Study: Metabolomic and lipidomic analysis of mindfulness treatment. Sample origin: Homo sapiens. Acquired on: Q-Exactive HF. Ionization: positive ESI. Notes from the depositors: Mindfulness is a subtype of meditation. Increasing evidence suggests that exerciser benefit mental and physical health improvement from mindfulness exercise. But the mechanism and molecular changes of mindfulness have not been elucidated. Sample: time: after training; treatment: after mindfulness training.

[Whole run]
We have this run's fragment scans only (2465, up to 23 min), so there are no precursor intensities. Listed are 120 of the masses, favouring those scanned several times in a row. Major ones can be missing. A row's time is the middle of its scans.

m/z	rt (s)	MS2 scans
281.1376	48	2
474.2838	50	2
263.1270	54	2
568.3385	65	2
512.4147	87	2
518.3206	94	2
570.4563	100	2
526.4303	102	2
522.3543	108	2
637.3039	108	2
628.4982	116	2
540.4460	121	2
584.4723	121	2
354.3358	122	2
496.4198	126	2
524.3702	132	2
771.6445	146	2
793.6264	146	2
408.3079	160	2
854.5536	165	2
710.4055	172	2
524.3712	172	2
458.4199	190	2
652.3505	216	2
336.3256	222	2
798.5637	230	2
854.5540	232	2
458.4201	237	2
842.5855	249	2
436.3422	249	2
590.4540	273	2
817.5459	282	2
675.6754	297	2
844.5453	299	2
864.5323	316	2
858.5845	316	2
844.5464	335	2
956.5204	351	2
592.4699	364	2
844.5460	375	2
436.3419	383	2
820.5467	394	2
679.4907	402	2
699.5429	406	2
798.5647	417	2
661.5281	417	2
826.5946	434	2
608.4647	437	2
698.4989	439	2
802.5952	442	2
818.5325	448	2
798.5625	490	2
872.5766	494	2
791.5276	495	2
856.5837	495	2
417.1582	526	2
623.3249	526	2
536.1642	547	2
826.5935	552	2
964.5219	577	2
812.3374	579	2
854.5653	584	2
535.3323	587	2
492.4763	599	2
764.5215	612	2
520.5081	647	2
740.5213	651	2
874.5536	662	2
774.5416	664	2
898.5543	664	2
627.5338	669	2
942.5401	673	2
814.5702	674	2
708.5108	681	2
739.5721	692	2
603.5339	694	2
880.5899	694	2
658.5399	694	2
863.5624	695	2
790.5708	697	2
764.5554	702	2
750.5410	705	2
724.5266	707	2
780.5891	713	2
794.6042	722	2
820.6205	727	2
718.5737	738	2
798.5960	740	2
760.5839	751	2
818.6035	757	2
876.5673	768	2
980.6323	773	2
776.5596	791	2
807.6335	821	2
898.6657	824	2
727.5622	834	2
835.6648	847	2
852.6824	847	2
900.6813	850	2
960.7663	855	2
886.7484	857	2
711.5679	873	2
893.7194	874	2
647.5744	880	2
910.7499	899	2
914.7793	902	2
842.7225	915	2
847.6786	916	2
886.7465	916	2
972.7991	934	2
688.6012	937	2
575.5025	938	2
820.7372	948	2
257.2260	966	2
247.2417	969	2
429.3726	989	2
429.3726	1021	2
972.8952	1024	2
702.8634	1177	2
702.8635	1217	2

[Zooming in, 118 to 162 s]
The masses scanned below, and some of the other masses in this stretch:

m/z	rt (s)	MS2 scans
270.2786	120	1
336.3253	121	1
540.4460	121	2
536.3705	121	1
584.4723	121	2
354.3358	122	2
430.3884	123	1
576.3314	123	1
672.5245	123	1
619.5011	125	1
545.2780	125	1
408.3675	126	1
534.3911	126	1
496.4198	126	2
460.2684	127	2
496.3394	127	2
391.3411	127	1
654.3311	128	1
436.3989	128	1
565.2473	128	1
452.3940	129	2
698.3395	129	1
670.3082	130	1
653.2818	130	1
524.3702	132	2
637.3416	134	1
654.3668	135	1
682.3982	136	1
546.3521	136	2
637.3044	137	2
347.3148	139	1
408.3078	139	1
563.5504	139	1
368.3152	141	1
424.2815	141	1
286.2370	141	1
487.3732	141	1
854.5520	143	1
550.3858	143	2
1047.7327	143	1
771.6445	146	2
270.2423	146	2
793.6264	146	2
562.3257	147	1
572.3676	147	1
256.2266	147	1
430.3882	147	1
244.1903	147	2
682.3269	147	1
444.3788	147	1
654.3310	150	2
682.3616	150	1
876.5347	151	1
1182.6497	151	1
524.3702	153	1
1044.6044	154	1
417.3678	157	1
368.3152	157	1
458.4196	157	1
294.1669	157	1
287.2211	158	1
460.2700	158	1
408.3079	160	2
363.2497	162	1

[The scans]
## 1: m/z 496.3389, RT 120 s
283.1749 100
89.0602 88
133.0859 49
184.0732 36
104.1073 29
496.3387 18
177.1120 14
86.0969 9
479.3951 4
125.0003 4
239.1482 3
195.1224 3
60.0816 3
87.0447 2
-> Lipid: LPC 16:0 (C24H50NO7P, [M+H]+).
Peak assignments: 86.0969 C5H12N+ | 104.1073 C5H14NO+ | 184.0732 C5H15NO4P+ | 496.3387 C24H51NO7P+ precursor

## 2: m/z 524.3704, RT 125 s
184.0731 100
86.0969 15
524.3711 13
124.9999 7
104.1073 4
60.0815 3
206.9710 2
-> [M+H]+ of LPC 18:0, C26H54NO7P (rule-based lipid annotation). Branching and the place of the chain on the backbone are not determined.
Peak assignments: 86.0969 C5H12N+ | 124.9999 C2H6O4P+ | 184.0731 C5H15NO4P+ | 524.3711 C26H55NO7P+ precursor

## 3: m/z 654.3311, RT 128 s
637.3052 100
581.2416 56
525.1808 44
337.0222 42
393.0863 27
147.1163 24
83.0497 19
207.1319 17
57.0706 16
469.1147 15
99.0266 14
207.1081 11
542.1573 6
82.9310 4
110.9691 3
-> [M+NH4]+ of C33H50O8P2; best candidate, uncertain: CC(C)(C)c1ccc(OP2(=O)OCC3(CO2)COP(=O)(Oc2ccc(C(C)(C)C)cc2C(C)(C)C)OC3)c(C(C)(C)C)c1.
Peak assignments: 57.0706 C4H9+ | 83.0497 C5H7O+ | 147.1163 C11H15+ | 393.0863 C15H23O8P2+ | 525.1808 C25H35O8P2+ | 637.3052 C33H51O8P2+
Possible structures for C33H50O8P2 [M+NH4]+ (probability): 0.64 CC(C)(C)c1ccc(OP2(=O)OCC3(CO2)COP(=O)(Oc2ccc(C(C)(C)C)cc2C(C)(C)C)OC3)c(C(C)(C)C)c1 | 0.36 not listed

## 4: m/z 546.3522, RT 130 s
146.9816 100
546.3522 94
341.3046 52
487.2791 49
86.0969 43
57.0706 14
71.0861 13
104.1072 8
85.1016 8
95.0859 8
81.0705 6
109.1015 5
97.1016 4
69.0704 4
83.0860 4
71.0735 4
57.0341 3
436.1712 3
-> Comes out with scan 2, and the two masses fit one molecule, C26H54NO7P, as [M+H]+ there and [M+Na]+ here. The ion is then C26H54NNaO7P+.
Peak assignments: 57.0706 C4H9+ | 69.0704 C5H9+ | 71.0861 C5H11+ | 81.0705 C6H9+ | 85.1016 C6H13+ | 86.0969 C5H12N+ | 95.0859 C7H11+ | 97.1016 C7H13+ | 104.1072 C5H14NO+ | 109.1015 C8H13+ | 146.9816 C2H5NaO4P+ | 341.3046 C21H41O3+ | 487.2791 C23H45NaO7P+ | 546.3522 C26H54NNaO7P+ precursor

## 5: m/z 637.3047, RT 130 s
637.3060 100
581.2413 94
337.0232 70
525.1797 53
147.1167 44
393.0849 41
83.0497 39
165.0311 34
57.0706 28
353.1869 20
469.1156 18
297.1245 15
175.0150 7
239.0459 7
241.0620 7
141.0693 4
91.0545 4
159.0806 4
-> Ion formula probably C33H51O8P2+.
Peak assignments: 57.0706 C4H9+ | 83.0497 C5H7O+ | 91.0545 C7H7+ | 141.0693 C11H9+ | 147.1167 C11H15+ | 165.0311 C5H10O4P+ | 175.0150 C6H8O4P+ | 239.0459 C4H17O7P2+ | 337.0232 C11H15O8P2+ | 525.1797 C25H35O8P2+ | 637.3060 C33H51O8P2+ precursor
Possible structures for C33H50O8P2 [M+H]+ (probability): 0.49 CC(C)(C)c1ccc(OP2(=O)OCC3(CO2)COP(=O)(Oc2ccc(C(C)(C)C)cc2C(C)(C)C)OC3)c(C(C)(C)C)c1 | 0.51 not listed

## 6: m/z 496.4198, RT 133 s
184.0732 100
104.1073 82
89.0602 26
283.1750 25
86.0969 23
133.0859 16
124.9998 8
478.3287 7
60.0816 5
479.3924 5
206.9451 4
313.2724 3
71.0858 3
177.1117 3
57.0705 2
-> By mass alone: 104.1073 C5H14NO+, 89.0602 C4H9O2+, 86.0969 C5H12N+, 60.0816 C3H10N+.

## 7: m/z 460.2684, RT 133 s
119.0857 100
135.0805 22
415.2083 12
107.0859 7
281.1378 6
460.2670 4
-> By mass alone: 119.0857 C9H11+, 107.0859 C8H11+.

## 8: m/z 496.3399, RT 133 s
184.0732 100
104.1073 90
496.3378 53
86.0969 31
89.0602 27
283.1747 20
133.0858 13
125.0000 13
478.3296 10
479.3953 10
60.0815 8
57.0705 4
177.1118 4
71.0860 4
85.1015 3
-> Fragments are those of a lysophosphatidylcholine. Mass fits LPC 16:0, C24H50NO7P, as [M+H]+.
Peak assignments: 57.0705 C4H9+ | 60.0815 C3H10N+ | 86.0969 C5H12N+ | 104.1073 C5H14NO+ | 125.0000 C2H6O4P+ | 184.0732 C5H15NO4P+ | 478.3296 C24H49NO6P+ | 496.3378 C24H51NO7P+ precursor

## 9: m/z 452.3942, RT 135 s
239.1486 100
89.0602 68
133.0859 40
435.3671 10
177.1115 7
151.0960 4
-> Likely CCCCCCCCCCCCCCOCCOCCOCCOCCOCCO or a close isomer (C24H50O6, [M+NH4]+).
Peak assignments: 151.0960 C6H15O4+ | 239.1486 C10H23O6+

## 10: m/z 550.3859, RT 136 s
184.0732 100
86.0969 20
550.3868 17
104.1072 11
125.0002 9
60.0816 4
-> LPC 20:1, C28H56NO7P, [M+H]+; lysophosphatidylcholine by its class-specific fragments. The chain is known only by its carbons and double bonds.
Peak assignments: 86.0969 C5H12N+ | 104.1072 C5H14NO+ | 125.0002 C2H6O4P+ | 184.0732 C5H15NO4P+ | 550.3868 C28H57NO7P+ precursor

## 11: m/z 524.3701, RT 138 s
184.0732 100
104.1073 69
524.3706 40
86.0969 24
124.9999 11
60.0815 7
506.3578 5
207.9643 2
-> Level 3: LPC 18:0 | C26H54NO7P | [M+H]+. The spectrum gives chain length, not branching or attachment site.
Peak assignments: 60.0815 C3H10N+ | 86.0969 C5H12N+ | 104.1073 C5H14NO+ | 124.9999 C2H6O4P+ | 184.0732 C5H15NO4P+ | 524.3706 C26H55NO7P+ precursor

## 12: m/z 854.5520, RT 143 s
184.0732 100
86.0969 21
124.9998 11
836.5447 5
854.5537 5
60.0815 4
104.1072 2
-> A weak lead: PC 38:6;O3, C46H80NO11P, [M+H]+.
Peak assignments: 86.0969 C5H12N+ | 124.9998 C2H6O4P+ | 184.0732 C5H15NO4P+ | 836.5447 C46H79NO10P+ | 854.5537 C46H81NO11P+ precursor

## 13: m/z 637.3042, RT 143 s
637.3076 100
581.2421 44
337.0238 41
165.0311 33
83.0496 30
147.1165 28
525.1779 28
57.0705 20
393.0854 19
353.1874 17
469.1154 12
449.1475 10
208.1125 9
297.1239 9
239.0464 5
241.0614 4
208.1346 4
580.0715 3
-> Ion formula probably C33H51O8P2+. This ion alone may not settle the call.
Peak assignments: 57.0705 C4H9+ | 83.0496 C5H7O+ | 147.1165 C11H15+ | 165.0311 C5H10O4P+ | 239.0464 C11H12O4P+ | 337.0238 C11H15O8P2+ | 353.1874 C19H30O4P+ | 581.2421 C29H43O8P2+ | 637.3076 C33H51O8P2+ precursor

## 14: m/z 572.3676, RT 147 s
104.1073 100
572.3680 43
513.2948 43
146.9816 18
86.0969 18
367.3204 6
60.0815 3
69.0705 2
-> Comes out with scan 10, and together they fit one molecule, C28H56NO7P, as [M+H]+ there and [M+Na]+ here. The ion is then C28H56NNaO7P+.
Peak assignments: 86.0969 C5H12N+ | 104.1073 C5H14NO+ | 146.9816 C2H5NaO4P+ | 513.2948 C25H47NaO7P+ | 572.3680 C28H56NNaO7P+ precursor

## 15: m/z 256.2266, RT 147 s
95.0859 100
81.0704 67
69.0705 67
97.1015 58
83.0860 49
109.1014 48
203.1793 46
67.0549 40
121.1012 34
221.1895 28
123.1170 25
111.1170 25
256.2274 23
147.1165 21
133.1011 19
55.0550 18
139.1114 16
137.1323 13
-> The ion is C15H30NO2+.
Peak assignments: 55.0550 C4H7+ | 67.0549 C5H7+ | 69.0705 C5H9+ | 81.0704 C6H9+ | 83.0860 C6H11+ | 95.0859 C7H11+ | 97.1015 C7H13+ | 109.1014 C8H13+ | 111.1170 C8H15+ | 121.1012 C9H13+ | 123.1170 C9H15+ | 133.1011 C10H13+ | 137.1323 C10H17+ | 139.1114 C9H15O+ | 203.1793 C15H23+ | 256.2274 C15H30NO2+ precursor

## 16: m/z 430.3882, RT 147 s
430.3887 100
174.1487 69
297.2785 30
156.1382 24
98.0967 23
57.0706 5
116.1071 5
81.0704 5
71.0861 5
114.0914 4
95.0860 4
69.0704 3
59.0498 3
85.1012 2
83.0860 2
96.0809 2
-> The ion is C25H52NO4+.
Peak assignments: 57.0706 C4H9+ | 59.0498 C3H7O+ | 69.0704 C5H9+ | 71.0861 C5H11+ | 81.0704 C6H9+ | 95.0860 C7H11+ | 98.0967 C6H12N+ | 114.0914 C6H12NO+ | 116.1071 C6H14NO+ | 156.1382 C9H18NO+ | 174.1487 C9H20NO2+ | 297.2785 C19H37O2+ | 430.3887 C25H52NO4+ precursor

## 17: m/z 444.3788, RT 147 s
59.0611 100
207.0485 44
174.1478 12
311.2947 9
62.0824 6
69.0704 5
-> By mass alone: 69.0704 C5H9+, 59.0611 C2H7N2+.

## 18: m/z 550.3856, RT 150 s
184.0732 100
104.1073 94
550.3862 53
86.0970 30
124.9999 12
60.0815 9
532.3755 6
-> Level 3: LPC 20:1 | C28H56NO7P | [M+H]+. The chain is known only by its carbons and double bonds.
Peak assignments: 60.0815 C3H10N+ | 86.0970 C5H12N+ | 104.1073 C5H14NO+ | 124.9999 C2H6O4P+ | 184.0732 C5H15NO4P+ | 532.3755 C28H55NO6P+ | 550.3862 C28H57NO7P+ precursor

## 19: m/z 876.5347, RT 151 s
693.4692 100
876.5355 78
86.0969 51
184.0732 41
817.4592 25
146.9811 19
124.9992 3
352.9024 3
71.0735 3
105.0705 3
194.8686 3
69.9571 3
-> Probably PC 38:6;O3, C46H80NO11P, as [M+Na]+.
Peak assignments: 86.0969 C5H12N+ | 146.9811 C3HNO6+• | 876.5355 C46H80NNaO11P+ precursor

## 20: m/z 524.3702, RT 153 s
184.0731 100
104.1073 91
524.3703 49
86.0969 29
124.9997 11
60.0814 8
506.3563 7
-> [M+H]+ of LPC 18:0, C26H54NO7P (rule-based lipid annotation).
Peak assignments: 60.0814 C3H10N+ | 86.0969 C5H12N+ | 104.1073 C5H14NO+ | 124.9997 C2H6O4P+ | 184.0731 C5H15NO4P+ | 524.3703 C26H55NO7P+ precursor

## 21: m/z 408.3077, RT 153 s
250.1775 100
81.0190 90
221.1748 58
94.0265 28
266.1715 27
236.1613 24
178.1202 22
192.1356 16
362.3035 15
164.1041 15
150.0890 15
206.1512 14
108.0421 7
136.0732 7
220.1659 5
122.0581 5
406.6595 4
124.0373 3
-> Ion formula probably C22H43NNaO4+. This ion alone may not settle the call.
Peak assignments: 94.0265 C3H5NNaO+ | 108.0421 C4H7NNaO+ | 122.0581 C5H9NNaO+ | 136.0732 C6H11NNaO+ | 150.0890 C7H13NNaO+ | 164.1041 C8H15NNaO+ | 178.1202 C9H17NNaO+ | 192.1356 C10H19NNaO+ | 206.1512 C11H21NNaO+ | 221.1748 C11H25O4+ | 250.1775 C13H25NNaO2+ | 362.3035 C21H41NNaO2+

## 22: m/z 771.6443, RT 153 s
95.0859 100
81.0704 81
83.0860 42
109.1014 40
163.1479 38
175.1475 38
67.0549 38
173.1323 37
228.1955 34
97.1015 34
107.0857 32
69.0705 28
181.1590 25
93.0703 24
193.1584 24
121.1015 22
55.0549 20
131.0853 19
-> By mass alone: 173.1323 C13H17+, 163.1479 C12H19+, 131.0853 C10H11+, 121.1015 C9H13+, 109.1014 C8H13+, 107.0857 C8H11+, 97.1015 C7H13+, 95.0859 C7H11+, 93.0703 C7H9+, 83.0860 C6H11+, 81.0704 C6H9+, 69.0705 C5H9+, 67.0549 C5H7+, 55.0549 C4H7+.

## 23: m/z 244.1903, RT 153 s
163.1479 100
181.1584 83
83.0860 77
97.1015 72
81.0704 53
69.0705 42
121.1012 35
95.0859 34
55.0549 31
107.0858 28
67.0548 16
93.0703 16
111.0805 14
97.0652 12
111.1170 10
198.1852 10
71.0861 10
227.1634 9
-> The ion is C13H26NO3+.
Peak assignments: 55.0549 C4H7+ | 67.0548 C5H7+ | 69.0705 C5H9+ | 71.0861 C5H11+ | 81.0704 C6H9+ | 83.0860 C6H11+ | 93.0703 C7H9+ | 95.0859 C7H11+ | 97.0652 C6H9O+ | 97.1015 C7H13+ | 107.0858 C8H11+ | 111.0805 C7H11O+ | 111.1170 C8H15+ | 121.1012 C9H13+ | 163.1479 C12H19+ | 181.1584 C12H21O+ | 198.1852 C12H24NO+

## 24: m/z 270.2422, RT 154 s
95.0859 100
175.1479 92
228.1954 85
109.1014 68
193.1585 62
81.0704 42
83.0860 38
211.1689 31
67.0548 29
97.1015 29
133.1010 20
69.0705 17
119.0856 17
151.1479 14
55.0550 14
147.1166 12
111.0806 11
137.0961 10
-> The ion is C16H32NO2+.
Peak assignments: 55.0550 C4H7+ | 67.0548 C5H7+ | 69.0705 C5H9+ | 81.0704 C6H9+ | 83.0860 C6H11+ | 95.0859 C7H11+ | 97.1015 C7H13+ | 109.1014 C8H13+ | 111.0806 C7H11O+ | 119.0856 C9H11+ | 133.1010 C10H13+ | 137.0961 C9H13O+ | 147.1166 C11H15+ | 151.1479 C11H19+ | 175.1479 C13H19+ | 193.1585 C13H21O+ | 211.1689 C13H23O2+ | 228.1954 C13H26NO2+

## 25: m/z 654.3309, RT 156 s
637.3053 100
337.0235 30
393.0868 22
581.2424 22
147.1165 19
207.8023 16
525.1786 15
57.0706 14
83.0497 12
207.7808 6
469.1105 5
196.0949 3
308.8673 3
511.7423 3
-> [M+NH4]+ of C33H50O8P2; best candidate, uncertain: CC(C)(C)c1ccc(OP2(=O)OCC3(CO2)COP(=O)(Oc2ccc(C(C)(C)C)cc2C(C)(C)C)OC3)c(C(C)(C)C)c1.
Peak assignments: 57.0706 C4H9+ | 83.0497 C5H7O+ | 147.1165 C11H15+ | 337.0235 C11H15O8P2+ | 393.0868 C15H23O8P2+ | 581.2424 C29H43O8P2+ | 637.3053 C33H51O8P2+
Possible structures for C33H50O8P2 [M+NH4]+ (probability): 0.60 CC(C)(C)c1ccc(OP2(=O)OCC3(CO2)COP(=O)(Oc2ccc(C(C)(C)C)cc2C(C)(C)C)OC3)c(C(C)(C)C)c1 | 0.40 not listed

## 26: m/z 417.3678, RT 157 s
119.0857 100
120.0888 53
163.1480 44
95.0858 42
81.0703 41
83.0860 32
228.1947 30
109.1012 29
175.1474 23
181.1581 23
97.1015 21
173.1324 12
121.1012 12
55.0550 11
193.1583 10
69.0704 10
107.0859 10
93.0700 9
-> By mass alone: 173.1324 C13H17+, 163.1480 C12H19+, 121.1012 C9H13+, 119.0857 C9H11+, 109.1012 C8H13+, 107.0859 C8H11+, 97.1015 C7H13+, 95.0858 C7H11+, 93.0700 C7H9+, 83.0860 C6H11+, 81.0703 C6H9+, 69.0704 C5H9+, 55.0550 C4H7+.

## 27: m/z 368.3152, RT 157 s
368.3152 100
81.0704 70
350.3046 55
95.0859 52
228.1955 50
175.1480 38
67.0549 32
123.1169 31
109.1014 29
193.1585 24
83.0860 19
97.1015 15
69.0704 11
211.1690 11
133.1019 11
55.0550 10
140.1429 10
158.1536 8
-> The ion is C22H42NO3+.
Peak assignments: 55.0550 C4H7+ | 67.0549 C5H7+ | 69.0704 C5H9+ | 81.0704 C6H9+ | 83.0860 C6H11+ | 95.0859 C7H11+ | 97.1015 C7H13+ | 109.1014 C8H13+ | 123.1169 C9H15+ | 133.1019 C10H13+ | 140.1429 C9H18N+ | 158.1536 C9H20NO+ | 175.1480 C13H19+ | 193.1585 C13H21O+ | 211.1690 C13H23O2+ | 228.1955 C13H26NO2+ | 368.3152 C22H42NO3+ precursor

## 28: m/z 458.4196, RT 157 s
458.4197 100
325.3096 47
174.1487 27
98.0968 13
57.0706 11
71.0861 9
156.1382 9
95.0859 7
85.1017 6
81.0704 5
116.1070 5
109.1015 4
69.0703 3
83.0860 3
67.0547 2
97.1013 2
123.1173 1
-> The ion is C27H56NO4+. Class: Fatty Acyls.
Peak assignments: 57.0706 C4H9+ | 67.0547 C5H7+ | 69.0703 C5H9+ | 71.0861 C5H11+ | 81.0704 C6H9+ | 83.0860 C6H11+ | 85.1017 C6H13+ | 95.0859 C7H11+ | 97.1013 C7H13+ | 98.0968 C6H12N+ | 109.1015 C8H13+ | 116.1070 C6H14NO+ | 156.1382 C9H18NO+ | 174.1487 C9H20NO2+ | 325.3096 C21H41O2+ | 458.4197 C27H56NO4+ precursor

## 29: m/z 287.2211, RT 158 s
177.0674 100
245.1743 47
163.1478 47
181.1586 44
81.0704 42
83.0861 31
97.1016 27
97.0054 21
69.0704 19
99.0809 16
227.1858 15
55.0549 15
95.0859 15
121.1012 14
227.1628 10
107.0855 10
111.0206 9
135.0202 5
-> The ion is C16H31O4+.

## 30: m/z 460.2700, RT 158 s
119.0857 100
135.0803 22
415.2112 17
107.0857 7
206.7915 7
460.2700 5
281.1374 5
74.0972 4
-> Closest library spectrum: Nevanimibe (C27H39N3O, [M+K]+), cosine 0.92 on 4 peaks; too weak to name it. Candidate ion formulas, none certain: C26H38NO6+ 0.36. By mass alone: 119.0857 C9H11+, 107.0857 C8H11+.

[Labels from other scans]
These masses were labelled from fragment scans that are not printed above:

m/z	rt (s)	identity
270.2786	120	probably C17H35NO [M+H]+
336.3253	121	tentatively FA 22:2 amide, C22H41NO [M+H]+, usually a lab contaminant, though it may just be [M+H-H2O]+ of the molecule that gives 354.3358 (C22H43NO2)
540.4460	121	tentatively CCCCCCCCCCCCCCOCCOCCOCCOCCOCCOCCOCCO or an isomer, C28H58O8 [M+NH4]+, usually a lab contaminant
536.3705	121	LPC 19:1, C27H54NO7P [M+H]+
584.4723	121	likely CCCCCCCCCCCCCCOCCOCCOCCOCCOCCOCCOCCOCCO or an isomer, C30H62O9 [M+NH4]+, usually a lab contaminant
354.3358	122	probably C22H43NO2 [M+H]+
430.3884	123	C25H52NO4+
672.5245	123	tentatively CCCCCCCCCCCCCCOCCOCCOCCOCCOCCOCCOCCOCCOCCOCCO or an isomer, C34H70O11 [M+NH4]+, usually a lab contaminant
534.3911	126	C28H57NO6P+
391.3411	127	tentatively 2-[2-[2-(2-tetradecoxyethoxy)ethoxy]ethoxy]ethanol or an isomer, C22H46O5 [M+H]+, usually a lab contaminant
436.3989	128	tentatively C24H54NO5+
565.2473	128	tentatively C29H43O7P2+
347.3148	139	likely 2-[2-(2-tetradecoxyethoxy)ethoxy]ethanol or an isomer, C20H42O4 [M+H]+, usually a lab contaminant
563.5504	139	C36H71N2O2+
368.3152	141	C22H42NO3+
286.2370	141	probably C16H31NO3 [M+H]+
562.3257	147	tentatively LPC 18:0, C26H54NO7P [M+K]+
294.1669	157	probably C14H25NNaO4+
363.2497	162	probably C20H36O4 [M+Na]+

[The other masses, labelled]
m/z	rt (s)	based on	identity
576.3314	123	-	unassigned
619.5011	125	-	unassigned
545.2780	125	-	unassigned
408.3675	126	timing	probably [M+NH4]+ of the molecule that gives 391.3411 (C22H46O5), usually a lab contaminant
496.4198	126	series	probably a PEG-type polymer or detergent, one of a series with steps of C2H4O
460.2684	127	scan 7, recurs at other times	unassigned (perhaps background, or a peak's tail)
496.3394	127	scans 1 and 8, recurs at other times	LPC 16:0, C24H50NO7P [M+H]+ (perhaps background, or a peak's tail)
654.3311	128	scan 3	tentatively CC(C)(C)c1ccc(OP2(=O)OCC3(CO2)COP(=O)(Oc2ccc(C(C)(C)C)cc2C(C)(C)C)OC3)c(C(C)(C)C)c1, C33H50O8P2 [M+NH4]+, usually a lab contaminant
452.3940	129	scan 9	likely CCCCCCCCCCCCCCOCCOCCOCCOCCOCCO or an isomer, C24H50O6 [M+NH4]+, usually a lab contaminant
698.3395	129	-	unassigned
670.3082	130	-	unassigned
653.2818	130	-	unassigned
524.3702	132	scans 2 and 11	LPC 18:0, C26H54NO7P [M+H]+
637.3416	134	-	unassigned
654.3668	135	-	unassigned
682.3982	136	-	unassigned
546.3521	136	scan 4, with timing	probably [M+Na]+ of the molecule that gives 524.3702 (LPC 18:0)
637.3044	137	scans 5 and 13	tentatively C33H51O8P2+
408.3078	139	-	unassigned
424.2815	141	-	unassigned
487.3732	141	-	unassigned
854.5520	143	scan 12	tentatively PC 38:6;O3, C46H80NO11P [M+H]+
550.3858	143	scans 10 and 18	LPC 20:1, C28H56NO7P [M+H]+
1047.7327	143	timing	probably [2M+H]+ of the molecule that gives 562.3257 (tentatively LPC 18:0)
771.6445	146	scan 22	unassigned
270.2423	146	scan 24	C16H32NO2+
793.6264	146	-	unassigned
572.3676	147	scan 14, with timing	probably [M+Na]+ of the molecule that gives 550.3858 (LPC 20:1)
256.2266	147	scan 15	C15H30NO2+
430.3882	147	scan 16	C25H52NO4+
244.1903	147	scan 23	C13H26NO3+
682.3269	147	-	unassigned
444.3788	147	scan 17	unassigned
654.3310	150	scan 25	tentatively CC(C)(C)c1ccc(OP2(=O)OCC3(CO2)COP(=O)(Oc2ccc(C(C)(C)C)cc2C(C)(C)C)OC3)c(C(C)(C)C)c1, C33H50O8P2 [M+NH4]+, usually a lab contaminant
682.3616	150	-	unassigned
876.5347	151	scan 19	likely PC 38:6;O3, C46H80NO11P [M+Na]+
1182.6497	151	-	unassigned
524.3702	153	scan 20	LPC 18:0, C26H54NO7P [M+H]+
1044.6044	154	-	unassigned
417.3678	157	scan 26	unassigned
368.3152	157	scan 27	C22H42NO3+
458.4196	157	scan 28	C27H56NO4+
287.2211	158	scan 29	probably C16H31O4+
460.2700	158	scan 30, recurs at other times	unassigned (perhaps background, or a peak's tail)
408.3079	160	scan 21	tentatively C22H43NNaO4+

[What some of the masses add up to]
- At 127 s, 2 masses probably come from one molecule, tentatively 2-[2-[2-(2-tetradecoxyethoxy)ethoxy]ethoxy]ethanol or an isomer (C22H46O5), usually a lab contaminant: 391.3411 [M+H]+ and 408.3675 [M+NH4]+.
- At 132 s, 2 masses probably come from one molecule, LPC 18:0 (C26H54NO7P): 524.3702 [M+H]+ and 546.3521 [M+Na]+.
- At 143 s, 2 masses probably come from one molecule, LPC 20:1 (C28H56NO7P): 550.3858 [M+H]+ and 572.3676 [M+Na]+.
- At 147 s, 2 masses probably come from one molecule, tentatively LPC 18:0 (C26H54NO7P): 562.3257 [M+K]+ and 1047.7327 [2M+H]+.